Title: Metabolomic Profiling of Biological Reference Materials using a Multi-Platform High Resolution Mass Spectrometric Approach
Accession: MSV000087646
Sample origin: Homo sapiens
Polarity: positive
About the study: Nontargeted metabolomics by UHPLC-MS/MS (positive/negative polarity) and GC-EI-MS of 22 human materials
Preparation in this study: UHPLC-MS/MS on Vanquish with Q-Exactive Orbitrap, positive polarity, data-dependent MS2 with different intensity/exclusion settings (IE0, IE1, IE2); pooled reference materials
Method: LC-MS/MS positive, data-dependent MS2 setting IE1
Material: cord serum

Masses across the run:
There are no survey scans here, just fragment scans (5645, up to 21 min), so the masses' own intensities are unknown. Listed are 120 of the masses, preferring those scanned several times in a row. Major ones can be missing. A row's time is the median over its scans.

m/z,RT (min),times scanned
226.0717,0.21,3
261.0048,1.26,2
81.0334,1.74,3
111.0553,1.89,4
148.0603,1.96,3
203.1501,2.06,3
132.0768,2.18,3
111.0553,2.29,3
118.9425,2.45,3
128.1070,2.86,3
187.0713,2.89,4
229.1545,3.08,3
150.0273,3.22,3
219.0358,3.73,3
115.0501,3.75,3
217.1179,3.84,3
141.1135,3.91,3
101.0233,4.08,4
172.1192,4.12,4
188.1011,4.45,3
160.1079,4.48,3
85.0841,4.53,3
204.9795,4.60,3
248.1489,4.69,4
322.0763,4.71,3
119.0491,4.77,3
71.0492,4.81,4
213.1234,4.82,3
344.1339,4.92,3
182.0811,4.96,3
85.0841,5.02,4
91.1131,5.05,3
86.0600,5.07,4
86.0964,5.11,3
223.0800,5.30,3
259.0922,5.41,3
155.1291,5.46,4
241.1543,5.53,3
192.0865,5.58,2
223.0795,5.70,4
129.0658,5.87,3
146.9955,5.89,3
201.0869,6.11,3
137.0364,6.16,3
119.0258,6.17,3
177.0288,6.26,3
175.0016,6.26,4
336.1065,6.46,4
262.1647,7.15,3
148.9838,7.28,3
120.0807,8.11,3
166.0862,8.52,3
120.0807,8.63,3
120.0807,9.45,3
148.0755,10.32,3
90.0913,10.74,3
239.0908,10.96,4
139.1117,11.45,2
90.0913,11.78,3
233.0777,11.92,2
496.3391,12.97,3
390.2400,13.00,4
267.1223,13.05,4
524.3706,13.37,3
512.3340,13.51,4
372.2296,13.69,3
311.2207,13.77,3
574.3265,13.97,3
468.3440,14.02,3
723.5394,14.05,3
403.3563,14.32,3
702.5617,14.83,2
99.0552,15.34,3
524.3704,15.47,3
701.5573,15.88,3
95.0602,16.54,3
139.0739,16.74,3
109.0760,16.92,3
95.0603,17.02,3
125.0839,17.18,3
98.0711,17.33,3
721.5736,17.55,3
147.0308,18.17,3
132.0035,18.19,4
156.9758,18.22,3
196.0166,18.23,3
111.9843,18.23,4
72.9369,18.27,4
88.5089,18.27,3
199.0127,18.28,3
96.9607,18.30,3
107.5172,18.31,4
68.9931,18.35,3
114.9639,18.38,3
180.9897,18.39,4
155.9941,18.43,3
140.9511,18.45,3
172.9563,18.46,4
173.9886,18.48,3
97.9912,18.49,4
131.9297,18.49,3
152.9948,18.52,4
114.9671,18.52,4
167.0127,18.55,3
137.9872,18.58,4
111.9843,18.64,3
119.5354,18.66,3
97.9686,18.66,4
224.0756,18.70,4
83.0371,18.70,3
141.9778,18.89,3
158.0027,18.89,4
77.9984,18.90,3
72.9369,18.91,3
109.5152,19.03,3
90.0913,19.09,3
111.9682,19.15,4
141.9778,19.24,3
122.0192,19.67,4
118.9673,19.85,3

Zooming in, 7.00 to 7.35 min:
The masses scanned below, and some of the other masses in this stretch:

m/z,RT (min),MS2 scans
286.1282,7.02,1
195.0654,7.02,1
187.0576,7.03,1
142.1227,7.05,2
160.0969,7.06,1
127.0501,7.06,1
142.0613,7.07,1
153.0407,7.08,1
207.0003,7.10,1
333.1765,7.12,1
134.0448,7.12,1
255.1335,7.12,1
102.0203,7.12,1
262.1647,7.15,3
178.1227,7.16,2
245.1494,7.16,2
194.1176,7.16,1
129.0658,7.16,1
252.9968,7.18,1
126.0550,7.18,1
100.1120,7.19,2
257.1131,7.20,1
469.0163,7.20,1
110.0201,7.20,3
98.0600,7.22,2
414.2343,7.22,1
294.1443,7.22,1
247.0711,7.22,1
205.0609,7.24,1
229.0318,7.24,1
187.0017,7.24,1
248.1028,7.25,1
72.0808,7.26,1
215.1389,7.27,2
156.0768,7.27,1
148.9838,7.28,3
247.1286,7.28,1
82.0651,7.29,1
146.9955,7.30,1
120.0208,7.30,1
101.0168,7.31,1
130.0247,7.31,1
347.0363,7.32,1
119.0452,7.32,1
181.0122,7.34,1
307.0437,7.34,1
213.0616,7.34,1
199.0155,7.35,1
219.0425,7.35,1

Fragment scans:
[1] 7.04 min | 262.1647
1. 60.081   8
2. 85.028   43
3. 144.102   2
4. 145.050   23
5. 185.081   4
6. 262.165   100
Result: Lipid: CAR 5:0;O (C12H23NO5, [M+H]+).
Peak formulas, by exact mass:
- 60.081 C3H10N+
- 85.028 C4H5O2+
- 144.102 C7H14NO2+
- 145.050 C6H9O4+
- 185.081 C9H13O4+
- 262.165 C12H24NO5+ precursor

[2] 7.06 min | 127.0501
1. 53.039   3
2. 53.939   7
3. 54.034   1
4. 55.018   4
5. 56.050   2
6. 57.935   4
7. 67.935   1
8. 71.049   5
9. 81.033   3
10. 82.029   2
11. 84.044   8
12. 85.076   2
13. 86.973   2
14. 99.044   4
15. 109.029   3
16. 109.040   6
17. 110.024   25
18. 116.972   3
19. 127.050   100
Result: Formula C5H6N2O2, ion [M+H]+. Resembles Thymine (c1nc(O)nc(O)c1C) but not peak for peak; possibly an isomer. Belongs to Organoheterocyclic compounds / Diazines.
Peak formulas, by exact mass:
- 54.034 C3H4N+
- 56.050 C3H6N+
- 82.029 C4H4NO+
- 84.044 C4H6NO+
- 109.040 C5H5N2O+
- 110.024 C5H4NO2+
- 127.050 C5H7N2O2+ precursor

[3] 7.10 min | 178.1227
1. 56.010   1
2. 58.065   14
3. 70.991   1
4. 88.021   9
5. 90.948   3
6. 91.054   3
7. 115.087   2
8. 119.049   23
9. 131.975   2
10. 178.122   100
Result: Composition C11H16NO+; not identified further. Confidence 1.00.
Ranked candidates for C11H16NO [M]+:
- (3-formylphenyl)methyl-trimethylazanium, C[N+](C)(C)Cc1cccc(C=O)c1 0.34
- (2-formylphenyl)methyl-trimethylazanium, C[N+](C)(C)Cc1ccccc1C=O 0.27
- trimethyl(phenacyl)azanium, C[N+](C)(C)CC(=O)c1ccccc1 0.16
- (4-formylphenyl)methyl-trimethylazanium, C[N+](C)(C)Cc1ccc(C=O)cc1 0.04
- something else 0.19
Peak formulas, by exact mass:
- 58.065 C3H8N+
- 91.054 C7H7+
- 119.049 C8H7O+
- 178.122 C11H16NO+ precursor

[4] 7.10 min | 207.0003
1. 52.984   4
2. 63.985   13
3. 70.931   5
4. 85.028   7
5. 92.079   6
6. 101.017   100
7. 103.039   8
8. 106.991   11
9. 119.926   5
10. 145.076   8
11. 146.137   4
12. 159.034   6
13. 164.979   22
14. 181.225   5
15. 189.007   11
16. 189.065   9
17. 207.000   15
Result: Formula candidates: C4H7N4O2S2+ 0.37. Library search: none.

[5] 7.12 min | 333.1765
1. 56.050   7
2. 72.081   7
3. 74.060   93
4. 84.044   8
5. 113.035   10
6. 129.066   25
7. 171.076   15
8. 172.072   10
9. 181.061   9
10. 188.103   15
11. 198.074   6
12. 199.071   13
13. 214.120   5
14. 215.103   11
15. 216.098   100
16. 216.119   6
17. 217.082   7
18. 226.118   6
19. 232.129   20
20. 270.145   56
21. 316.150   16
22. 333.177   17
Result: Likely Thr-Asn-Val, CC(C)C(NC(=O)C(CC(N)=O)NC(=O)C(N)C(C)O)C(=O)O or a close isomer (C13H24N4O6, [M+H]+). Confidence 0.71. Class: Polypeptides.
Peak formulas, by exact mass:
- 56.050 C3H6N+
- 72.081 C4H10N+
- 74.060 C3H8NO+
- 84.044 C4H6NO+
- 113.035 C4H5N2O2+
- 129.066 C5H9N2O2+
- 171.076 C7H11N2O3+
- 172.072 C6H10N3O3+
- 181.061 C8H9N2O3+
- 188.103 C7H14N3O3+
- 199.071 C8H11N2O4+
- 215.103 C9H15N2O4+
- 216.098 C8H14N3O4+
- 217.082 C8H13N2O5+
- 226.118 C10H16N3O3+
- 232.129 C9H18N3O4+
- 270.145 C12H20N3O4+
- 316.150 C13H22N3O6+
- 333.177 C13H25N4O6+ precursor

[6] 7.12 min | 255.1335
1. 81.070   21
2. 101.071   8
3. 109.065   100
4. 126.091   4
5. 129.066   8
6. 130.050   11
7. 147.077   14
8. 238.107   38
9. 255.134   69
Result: Composition C12H19N2O4+; not identified further. Confidence 1.00. Class: Carboxylic acids and derivatives. Possibly formed in the source.
Peak formulas, by exact mass:
- 81.070 C6H9+
- 101.071 C4H9N2O+
- 109.065 C7H9O+
- 129.066 C5H9N2O2+
- 130.050 C5H8NO3+
- 147.077 C5H11N2O3+
- 238.107 C12H16NO4+
- 255.134 C12H19N2O4+ precursor

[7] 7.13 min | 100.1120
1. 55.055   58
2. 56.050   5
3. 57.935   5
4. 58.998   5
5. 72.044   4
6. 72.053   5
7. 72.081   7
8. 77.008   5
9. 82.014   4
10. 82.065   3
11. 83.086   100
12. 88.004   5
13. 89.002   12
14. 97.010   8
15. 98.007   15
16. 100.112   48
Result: Composition C6H14N+; not identified further. Confidence 1.00. Class: Organonitrogen compounds.
Peak formulas, by exact mass:
- 55.055 C4H7+
- 56.050 C3H6N+
- 72.081 C4H10N+
- 83.086 C6H11+
- 100.112 C6H14N+ precursor

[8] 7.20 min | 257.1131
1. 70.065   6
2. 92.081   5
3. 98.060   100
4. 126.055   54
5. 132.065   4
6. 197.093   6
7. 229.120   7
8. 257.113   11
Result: Ion C11H17N2O5+, likely [M+H]+ of C11H16N2O5; structure open. Confidence 0.99. Class: Carboxylic acids and derivatives.
Ranked candidates for C11H16N2O5 [M+H]+:
- O=C(O)C1CN(C(=O)CN2CCCC2=O)CCO1 0.19
- O=CN1CCCC1C(=O)N1CC(O)CC1C(=O)O (in silico) 0.10
- O=C(O)C1CC(O)CN1C(=O)CN1CCCC1=O 0.04
- something else 0.67
Peak formulas, by exact mass:
- 70.065 C4H8N+
- 98.060 C5H8NO+
- 126.055 C6H8NO2+
- 257.113 C11H17N2O5+ precursor

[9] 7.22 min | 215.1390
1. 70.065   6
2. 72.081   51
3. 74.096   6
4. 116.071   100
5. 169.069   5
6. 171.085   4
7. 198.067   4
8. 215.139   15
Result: Likely Valylproline, CC(C)C(N)C(=O)N1CCCC1C(=O)O or a close isomer (C10H18N2O3, [M+H]+). Confidence 0.75. Class: Carboxylic acids and derivatives.
Peak formulas, by exact mass:
- 70.065 C4H8N+
- 72.081 C4H10N+
- 74.096 C4H12N+
- 116.071 C5H10NO2+
- 215.139 C10H19N2O3+ precursor

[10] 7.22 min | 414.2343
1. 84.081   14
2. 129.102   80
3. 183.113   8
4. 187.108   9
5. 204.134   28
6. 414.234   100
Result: Ion C18H32N5O6+, likely [M+H]+ of C18H31N5O6; structure open. Confidence 0.99. Class: Polypeptides.
Ranked candidates for C18H31N5O6 [M+H]+:
- CC(C)C(NC(=O)C1CCC(=O)N1)C(=O)NC(CCCCN)C(=O)NCC(=O)O (in silico) 0.20
- something else 0.80
Peak formulas, by exact mass:
- 84.081 C5H10N+
- 129.102 C6H13N2O+
- 183.113 C9H15N2O2+
- 187.108 C8H15N2O3+
- 204.134 C8H18N3O3+
- 414.234 C18H32N5O6+ precursor

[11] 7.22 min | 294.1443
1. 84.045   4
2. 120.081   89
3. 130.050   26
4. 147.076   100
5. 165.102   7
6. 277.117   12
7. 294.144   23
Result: [M+H]+ of Phe-Gln (C14H19N3O4); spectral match. NC(=O)CCC(NC(=O)C(N)Cc1ccccc1)C(=O)O Regioisomers cannot be ruled out by MS2. Compound class: Organic acids and derivatives > Carboxylic acids and derivatives.
Peak formulas, by exact mass:
- 84.045 C4H6NO+
- 120.081 C8H10N+ phenylalanine immonium
- 130.050 C5H8NO3+ from *C(CCC(N)=O)C(=O)O
- 147.076 C5H11N2O3+ from *NC(CCC(N)=O)C(=O)O
- 165.102 C9H13N2O+ from *NC(=O)C(N)Cc1ccccc1
- 277.117 C14H17N2O4+
- 294.144 C14H20N3O4+ precursor

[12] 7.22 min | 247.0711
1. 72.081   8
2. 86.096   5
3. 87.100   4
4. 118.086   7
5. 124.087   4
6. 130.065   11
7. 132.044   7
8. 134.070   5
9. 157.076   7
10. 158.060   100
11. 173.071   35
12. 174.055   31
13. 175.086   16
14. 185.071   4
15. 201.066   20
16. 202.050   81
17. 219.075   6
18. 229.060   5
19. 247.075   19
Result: Ion C12H11N2O4+, likely [M+H]+ of C12H10N2O4; structure open. Confidence 0.85.
Ranked candidates for C12H10N2O4 [M+H]+:
- O=C1NC2(C(=O)O)CCC(=O)N2c2ccccc21 0.15
- something else 0.85
Peak formulas, by exact mass:
- 130.065 C9H8N+
- 132.044 C8H6NO+
- 157.076 C10H9N2+
- 158.060 C10H8NO+
- 173.071 C10H9N2O+
- 174.055 C10H8NO2+
- 175.086 C10H11N2O+
- 201.066 C11H9N2O2+
- 202.050 C11H8NO3+
- 229.060 C12H9N2O3+

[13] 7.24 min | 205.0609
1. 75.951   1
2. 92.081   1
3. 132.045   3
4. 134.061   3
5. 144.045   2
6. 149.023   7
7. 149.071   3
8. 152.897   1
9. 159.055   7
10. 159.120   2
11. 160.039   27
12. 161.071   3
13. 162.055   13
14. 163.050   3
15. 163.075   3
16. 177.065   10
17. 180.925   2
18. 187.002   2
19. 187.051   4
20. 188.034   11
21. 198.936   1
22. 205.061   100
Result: Ion C10H9N2O3+, likely [M+H]+ of C10H8N2O3; structure open. Confidence 0.72.
Peak formulas, by exact mass:
- 132.045 C8H6NO+
- 134.061 C8H8NO+
- 144.045 C9H6NO+
- 149.023 C8H5O3+
- 149.071 C8H9N2O+
- 159.055 C9H7N2O+
- 160.039 C9H6NO2+
- 161.071 C9H9N2O+
- 162.055 C9H8NO2+
- 163.050 C8H7N2O2+
- 177.065 C9H9N2O2+
- 187.051 C10H7N2O2+
- 188.034 C10H6NO3+
- 205.061 C10H9N2O3+ precursor

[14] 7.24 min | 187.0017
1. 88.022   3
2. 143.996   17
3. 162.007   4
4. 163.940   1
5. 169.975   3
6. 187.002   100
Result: Tentatively 8-chloroxanthine, O=c1[nH]c(=O)c2[nH]c(Cl)nc2[nH]1 (C5H3ClN4O2, [M+H]+). Confidence 0.52.
Ranked candidates for C5H3ClN4O2 [M+H]+:
- 8-chloroxanthine, O=c1[nH]c(=O)c2[nH]c(Cl)nc2[nH]1 0.52
- 8-chloro-1H-pyrazolo[1,5-a][1,3,5]triazine-2,4-dione, O=c1[nH]c(=O)n2ncc(Cl)c2[nH]1 0.04
- something else 0.44
Peak formulas, by exact mass:
- 143.996 C4H3ClN3O+
- 187.002 C5H4ClN4O2+ precursor

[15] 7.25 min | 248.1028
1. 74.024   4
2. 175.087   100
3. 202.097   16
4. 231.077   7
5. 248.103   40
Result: Ion C12H14N3O3+, likely [M+H]+ of C12H13N3O3; structure open. Confidence 0.93.
Peak formulas, by exact mass:
- 175.087 C10H11N2O+
- 202.097 C11H12N3O+
- 231.077 C12H11N2O3+
- 248.103 C12H14N3O3+ precursor

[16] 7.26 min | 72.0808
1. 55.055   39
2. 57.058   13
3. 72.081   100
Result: Composition C4H10N+; not identified further. Possibly formed in the source. Confidence 1.00.
Peak formulas, by exact mass:
- 55.055 C4H7+
- 72.081 C4H10N+ precursor

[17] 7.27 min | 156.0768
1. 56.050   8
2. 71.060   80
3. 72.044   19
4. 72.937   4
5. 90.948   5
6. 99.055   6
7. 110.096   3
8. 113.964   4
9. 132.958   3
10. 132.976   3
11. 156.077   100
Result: Ion C6H10N3O2+, likely [M+H]+ of C6H9N3O2; structure open. Confidence 0.91.
Peak formulas, by exact mass:
- 56.050 C3H6N+
- 71.060 C3H7N2+
- 72.044 C3H6NO+
- 99.055 C4H7N2O+
- 156.077 C6H10N3O2+ precursor

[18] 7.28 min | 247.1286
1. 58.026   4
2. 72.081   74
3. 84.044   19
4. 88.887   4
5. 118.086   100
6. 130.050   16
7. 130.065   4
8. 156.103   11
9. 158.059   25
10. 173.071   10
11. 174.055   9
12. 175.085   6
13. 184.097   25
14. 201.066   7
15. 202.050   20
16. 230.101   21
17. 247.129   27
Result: Tentatively gamma-glutamylvaline, CC(C)C(NC(=O)CCC(N)C(=O)O)C(=O)O (C10H18N2O5, [M+H]+). Confidence 0.68. Class: Carboxylic acids and derivatives.
Ranked candidates for C10H18N2O5 [M+H]+:
- gamma-glutamylvaline, CC(C)C(NC(=O)CCC(N)C(=O)O)C(=O)O 0.68
- 2-amino-5-[[(1S)-1-carboxybutyl]amino]-5-oxopentanoic acid, CCCC(NC(=O)CCC(N)C(=O)O)C(=O)O 0.04
- something else 0.28
Peak formulas, by exact mass:
- 72.081 C4H10N+
- 84.044 C4H6NO+
- 118.086 C5H12NO2+
- 130.050 C5H8NO3+
- 130.065 C9H8N+
- 156.103 C8H14NO2+
- 158.059 C10H8NO+
- 184.097 C9H14NO3+
- 230.101 C10H16NO5+
- 247.129 C10H19N2O5+ precursor

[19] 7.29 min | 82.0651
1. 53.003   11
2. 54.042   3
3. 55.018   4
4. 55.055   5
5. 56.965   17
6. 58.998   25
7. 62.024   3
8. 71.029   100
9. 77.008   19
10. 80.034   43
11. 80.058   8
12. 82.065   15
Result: Composition C5H8N+; not identified further. Another ion of the same compound would help confirm this. Some main peaks are unassigned, so the spectrum may be mixed.

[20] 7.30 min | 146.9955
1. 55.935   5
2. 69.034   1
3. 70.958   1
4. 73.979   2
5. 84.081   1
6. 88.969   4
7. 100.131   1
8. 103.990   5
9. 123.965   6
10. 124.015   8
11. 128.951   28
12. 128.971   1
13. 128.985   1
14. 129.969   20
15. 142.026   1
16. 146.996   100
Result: Composition C4H4ClN2O2+; not identified further.

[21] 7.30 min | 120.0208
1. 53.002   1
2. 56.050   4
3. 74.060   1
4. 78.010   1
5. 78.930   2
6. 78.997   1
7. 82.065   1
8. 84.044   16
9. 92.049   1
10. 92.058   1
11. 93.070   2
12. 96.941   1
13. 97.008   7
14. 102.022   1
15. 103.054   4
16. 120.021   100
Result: Ion formula probably C5H7KN+. Another ion of the same compound would help confirm this.

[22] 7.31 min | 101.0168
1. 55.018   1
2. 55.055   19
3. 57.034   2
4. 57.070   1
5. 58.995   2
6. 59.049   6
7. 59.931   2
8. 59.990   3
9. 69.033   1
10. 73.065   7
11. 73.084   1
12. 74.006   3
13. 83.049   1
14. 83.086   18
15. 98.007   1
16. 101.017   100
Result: Ion formula probably C3H5N2S+.

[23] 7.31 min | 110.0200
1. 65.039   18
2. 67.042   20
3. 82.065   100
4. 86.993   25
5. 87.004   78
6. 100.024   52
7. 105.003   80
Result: Low-mass fragments fit 65.039 C5H5+. Formula: undetermined. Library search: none.

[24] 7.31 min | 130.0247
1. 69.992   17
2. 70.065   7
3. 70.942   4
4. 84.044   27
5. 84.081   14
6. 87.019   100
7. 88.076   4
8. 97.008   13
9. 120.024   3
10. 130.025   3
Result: Ion C3H4N3O3+, likely [M+H]+ of C3H3N3O3; structure open. Confidence 0.98. Class: Triazines.
Ranked candidates for C3H3N3O3 [M+H]+:
- Cyanuric acid, Oc1nc(O)nc(O)n1 0.42
- something else 0.58
Peak formulas, by exact mass:
- 69.992 C2NO2+
- 87.019 C2H3N2O2+
- 130.025 C3H4N3O3+ precursor

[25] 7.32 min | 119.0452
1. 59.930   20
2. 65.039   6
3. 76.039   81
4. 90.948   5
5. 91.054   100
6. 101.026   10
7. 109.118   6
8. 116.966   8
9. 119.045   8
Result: Ion C3H7N2O3+, likely [M+H]+ of C3H6N2O3; structure open.

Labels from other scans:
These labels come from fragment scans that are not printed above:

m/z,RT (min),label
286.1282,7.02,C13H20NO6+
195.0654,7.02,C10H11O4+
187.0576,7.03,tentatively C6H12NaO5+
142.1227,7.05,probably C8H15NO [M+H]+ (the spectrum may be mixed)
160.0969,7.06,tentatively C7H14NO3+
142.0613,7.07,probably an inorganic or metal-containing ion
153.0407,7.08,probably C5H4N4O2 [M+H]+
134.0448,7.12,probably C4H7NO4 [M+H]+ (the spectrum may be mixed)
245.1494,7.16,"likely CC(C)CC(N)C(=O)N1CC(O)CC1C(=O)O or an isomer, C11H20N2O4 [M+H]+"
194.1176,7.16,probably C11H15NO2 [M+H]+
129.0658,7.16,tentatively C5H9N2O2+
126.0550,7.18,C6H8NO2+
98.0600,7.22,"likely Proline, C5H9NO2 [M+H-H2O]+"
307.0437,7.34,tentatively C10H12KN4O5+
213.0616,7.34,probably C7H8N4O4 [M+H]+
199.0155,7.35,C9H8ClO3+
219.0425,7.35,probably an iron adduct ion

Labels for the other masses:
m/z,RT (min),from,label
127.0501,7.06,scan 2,"tentatively Thymine or an isomer, C5H6N2O2 [M+H]+"
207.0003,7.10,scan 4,no label
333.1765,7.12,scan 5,"likely Thr-Asn-Val or an isomer, C13H24N4O6 [M+H]+"
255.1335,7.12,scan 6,C12H19N2O4+
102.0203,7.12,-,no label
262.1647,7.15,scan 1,"CAR 5:0;O, C12H23NO5 [M+H]+"
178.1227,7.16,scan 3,C11H16NO+
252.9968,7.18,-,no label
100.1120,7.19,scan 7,C6H14N+
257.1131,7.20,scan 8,probably C11H16N2O5 [M+H]+
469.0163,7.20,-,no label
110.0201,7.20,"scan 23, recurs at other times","no label (perhaps background, or a peak's tail)"
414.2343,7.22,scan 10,probably C18H31N5O6 [M+H]+
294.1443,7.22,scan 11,"putatively Phe-Gln, C14H19N3O4 [M+H]+"
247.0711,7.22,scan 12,probably C12H10N2O4 [M+H]+
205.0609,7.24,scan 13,probably C10H8N2O3 [M+H]+
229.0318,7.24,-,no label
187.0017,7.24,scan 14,"tentatively 8-chloroxanthine, C5H3ClN4O2 [M+H]+"
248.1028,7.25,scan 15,probably C12H13N3O3 [M+H]+
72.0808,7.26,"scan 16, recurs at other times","C4H10N+ (perhaps background, or a peak's tail)"
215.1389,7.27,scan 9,"likely Valylproline or an isomer, C10H18N2O3 [M+H]+"
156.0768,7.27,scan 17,probably C6H9N3O2 [M+H]+
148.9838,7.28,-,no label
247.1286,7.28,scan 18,"tentatively gamma-glutamylvaline, C10H18N2O5 [M+H]+"
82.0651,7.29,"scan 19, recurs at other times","probably C5H8N+ (the spectrum may be mixed) (perhaps background, or a peak's tail)"
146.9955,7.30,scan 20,probably C4H4ClN2O2+
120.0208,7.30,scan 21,tentatively C5H7KN+
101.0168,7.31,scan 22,tentatively C3H5N2S+
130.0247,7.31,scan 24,probably C3H3N3O3 [M+H]+
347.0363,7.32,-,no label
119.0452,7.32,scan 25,probably C3H6N2O3 [M+H]+
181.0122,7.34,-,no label